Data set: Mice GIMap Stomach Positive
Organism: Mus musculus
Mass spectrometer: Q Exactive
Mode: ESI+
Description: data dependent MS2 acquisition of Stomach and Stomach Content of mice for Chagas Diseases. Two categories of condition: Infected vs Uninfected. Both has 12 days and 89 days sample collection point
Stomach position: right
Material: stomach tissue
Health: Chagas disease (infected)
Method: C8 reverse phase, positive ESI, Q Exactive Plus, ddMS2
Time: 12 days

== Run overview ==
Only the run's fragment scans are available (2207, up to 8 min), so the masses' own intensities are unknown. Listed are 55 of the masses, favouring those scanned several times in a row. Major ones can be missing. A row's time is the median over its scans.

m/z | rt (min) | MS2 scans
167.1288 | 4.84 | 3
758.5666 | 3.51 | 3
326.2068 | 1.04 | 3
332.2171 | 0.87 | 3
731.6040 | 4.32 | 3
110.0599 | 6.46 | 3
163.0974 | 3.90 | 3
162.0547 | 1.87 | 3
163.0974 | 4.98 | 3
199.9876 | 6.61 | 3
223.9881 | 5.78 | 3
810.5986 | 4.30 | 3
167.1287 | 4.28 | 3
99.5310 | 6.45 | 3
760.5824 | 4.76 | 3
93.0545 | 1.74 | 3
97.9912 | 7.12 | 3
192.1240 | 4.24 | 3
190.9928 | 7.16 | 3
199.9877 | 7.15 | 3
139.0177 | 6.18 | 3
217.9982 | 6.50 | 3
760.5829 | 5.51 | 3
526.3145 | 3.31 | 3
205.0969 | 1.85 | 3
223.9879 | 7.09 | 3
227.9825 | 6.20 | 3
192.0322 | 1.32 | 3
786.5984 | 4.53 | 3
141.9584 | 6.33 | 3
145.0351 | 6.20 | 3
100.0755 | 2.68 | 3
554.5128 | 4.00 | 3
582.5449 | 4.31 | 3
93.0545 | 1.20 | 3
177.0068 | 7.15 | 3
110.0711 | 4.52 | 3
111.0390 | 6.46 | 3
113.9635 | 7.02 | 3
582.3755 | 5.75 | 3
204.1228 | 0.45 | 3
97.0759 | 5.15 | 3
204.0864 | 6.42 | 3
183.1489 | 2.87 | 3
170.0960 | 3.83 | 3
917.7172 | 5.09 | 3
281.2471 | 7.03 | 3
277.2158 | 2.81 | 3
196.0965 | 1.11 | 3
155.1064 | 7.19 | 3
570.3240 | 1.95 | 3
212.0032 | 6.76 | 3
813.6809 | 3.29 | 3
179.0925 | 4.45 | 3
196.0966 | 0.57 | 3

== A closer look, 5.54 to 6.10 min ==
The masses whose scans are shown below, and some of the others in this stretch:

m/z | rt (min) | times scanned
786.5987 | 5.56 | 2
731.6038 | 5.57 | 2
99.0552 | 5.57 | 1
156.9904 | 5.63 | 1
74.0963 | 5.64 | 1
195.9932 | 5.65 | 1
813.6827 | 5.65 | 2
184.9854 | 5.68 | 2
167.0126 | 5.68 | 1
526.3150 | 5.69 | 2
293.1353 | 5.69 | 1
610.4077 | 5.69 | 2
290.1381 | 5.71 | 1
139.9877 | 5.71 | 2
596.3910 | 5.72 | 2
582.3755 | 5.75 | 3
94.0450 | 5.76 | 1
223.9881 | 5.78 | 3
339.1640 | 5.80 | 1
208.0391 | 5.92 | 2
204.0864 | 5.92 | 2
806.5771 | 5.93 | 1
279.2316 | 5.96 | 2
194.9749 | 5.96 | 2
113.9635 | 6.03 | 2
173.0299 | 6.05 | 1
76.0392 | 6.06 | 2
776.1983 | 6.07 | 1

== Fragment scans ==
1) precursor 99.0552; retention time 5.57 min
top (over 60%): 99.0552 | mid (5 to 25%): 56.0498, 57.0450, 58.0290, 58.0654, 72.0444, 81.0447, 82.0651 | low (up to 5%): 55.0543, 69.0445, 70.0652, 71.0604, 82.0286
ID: Ion formula C4H7N2O+; adduct and structure open.

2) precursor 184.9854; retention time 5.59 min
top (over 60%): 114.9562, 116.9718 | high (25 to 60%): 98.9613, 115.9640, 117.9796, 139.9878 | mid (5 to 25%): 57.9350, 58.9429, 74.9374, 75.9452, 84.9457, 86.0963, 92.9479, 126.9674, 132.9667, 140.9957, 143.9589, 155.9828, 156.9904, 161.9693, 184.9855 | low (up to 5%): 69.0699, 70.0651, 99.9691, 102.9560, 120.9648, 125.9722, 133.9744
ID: Reads as inorganic or metal-containing ion.

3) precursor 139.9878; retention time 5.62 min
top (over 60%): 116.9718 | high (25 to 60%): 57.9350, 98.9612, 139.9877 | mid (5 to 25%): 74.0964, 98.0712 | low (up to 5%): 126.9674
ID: Reads as nickel adduct ion (NiC4H6N2+).

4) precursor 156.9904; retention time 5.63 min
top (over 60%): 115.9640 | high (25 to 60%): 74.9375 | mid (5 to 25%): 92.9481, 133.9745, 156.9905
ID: Reads as inorganic or metal-containing ion.

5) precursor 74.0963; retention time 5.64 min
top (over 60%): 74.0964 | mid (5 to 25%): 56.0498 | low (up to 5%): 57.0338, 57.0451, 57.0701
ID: Best ion formula, uncertain: C4H12N+.

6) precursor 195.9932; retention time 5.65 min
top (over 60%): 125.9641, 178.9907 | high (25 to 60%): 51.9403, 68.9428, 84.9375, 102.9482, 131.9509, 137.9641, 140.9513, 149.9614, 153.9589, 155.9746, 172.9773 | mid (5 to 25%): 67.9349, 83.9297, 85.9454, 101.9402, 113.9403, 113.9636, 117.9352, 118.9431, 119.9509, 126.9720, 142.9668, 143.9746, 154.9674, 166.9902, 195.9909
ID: Reads as inorganic or metal-containing ion.

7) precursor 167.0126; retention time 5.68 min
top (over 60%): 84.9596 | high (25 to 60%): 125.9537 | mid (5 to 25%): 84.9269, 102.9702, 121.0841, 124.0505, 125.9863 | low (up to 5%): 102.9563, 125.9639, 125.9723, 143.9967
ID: Reads as inorganic or metal-containing ion.

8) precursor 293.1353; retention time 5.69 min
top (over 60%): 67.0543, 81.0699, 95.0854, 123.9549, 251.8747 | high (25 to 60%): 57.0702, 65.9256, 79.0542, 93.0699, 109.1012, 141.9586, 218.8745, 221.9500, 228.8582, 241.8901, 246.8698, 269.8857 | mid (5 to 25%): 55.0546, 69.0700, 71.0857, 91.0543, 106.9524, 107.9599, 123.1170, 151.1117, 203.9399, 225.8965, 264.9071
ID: Best ion formula, uncertain: C14H22NaO5+. This spectrum alone may not be enough to confirm it.

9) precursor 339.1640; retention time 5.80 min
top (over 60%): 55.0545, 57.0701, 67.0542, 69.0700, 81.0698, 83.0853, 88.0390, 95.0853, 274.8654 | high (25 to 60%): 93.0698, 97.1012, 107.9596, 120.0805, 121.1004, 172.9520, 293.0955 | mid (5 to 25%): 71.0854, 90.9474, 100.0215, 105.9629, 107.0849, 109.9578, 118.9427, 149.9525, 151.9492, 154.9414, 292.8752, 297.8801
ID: By mass alone: 95.0853 C7H11+, 81.0698 C6H9+, 69.0700 C5H9+, 67.0542 C5H7+, 55.0545 C4H7+.

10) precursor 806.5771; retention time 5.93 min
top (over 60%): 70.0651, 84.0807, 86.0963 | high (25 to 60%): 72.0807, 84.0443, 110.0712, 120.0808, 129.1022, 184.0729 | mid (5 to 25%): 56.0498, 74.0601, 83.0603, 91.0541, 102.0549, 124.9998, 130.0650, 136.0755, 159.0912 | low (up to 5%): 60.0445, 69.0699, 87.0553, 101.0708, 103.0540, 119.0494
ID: By mass alone: 110.0712 C5H8N3+, 86.0963 C5H12N+, 84.0807 C5H10N+, 84.0443 C4H6NO+, 70.0651 C4H8N+.

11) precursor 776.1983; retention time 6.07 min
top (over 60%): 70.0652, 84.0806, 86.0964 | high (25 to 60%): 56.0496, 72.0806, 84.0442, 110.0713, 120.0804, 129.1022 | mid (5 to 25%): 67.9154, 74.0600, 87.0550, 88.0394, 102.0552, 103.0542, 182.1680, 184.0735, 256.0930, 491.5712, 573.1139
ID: By mass alone: 129.1022 C6H13N2O+, 120.0804 C8H10N+, 86.0964 C5H12N+, 84.0806 C5H10N+, 70.0652 C4H8N+.

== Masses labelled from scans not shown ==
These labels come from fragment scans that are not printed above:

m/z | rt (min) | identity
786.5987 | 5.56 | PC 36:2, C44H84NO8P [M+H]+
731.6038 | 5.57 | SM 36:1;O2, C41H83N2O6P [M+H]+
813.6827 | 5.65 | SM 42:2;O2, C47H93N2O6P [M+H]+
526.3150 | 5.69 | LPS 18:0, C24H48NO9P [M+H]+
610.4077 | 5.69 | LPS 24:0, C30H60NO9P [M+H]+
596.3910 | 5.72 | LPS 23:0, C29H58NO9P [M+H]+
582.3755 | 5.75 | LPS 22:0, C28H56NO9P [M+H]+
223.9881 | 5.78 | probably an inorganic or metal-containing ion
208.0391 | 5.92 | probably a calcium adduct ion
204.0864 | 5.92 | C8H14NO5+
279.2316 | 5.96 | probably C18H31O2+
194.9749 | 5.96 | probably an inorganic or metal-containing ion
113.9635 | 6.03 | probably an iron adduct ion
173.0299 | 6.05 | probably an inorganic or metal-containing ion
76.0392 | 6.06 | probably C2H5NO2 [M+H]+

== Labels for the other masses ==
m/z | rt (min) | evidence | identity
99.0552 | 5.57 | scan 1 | C4H7N2O+
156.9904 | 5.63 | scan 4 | probably an inorganic or metal-containing ion
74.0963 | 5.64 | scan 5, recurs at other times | tentatively C4H12N+ (perhaps background, or a peak's tail)
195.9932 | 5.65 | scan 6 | probably an inorganic or metal-containing ion
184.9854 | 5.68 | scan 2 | probably an inorganic or metal-containing ion
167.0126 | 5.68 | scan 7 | probably an inorganic or metal-containing ion
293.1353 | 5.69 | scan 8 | tentatively C14H22NaO5+
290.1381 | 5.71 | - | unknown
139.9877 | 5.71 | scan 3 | probably a nickel adduct ion
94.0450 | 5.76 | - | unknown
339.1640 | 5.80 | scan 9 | unknown
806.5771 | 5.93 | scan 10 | unknown
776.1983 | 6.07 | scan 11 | unknown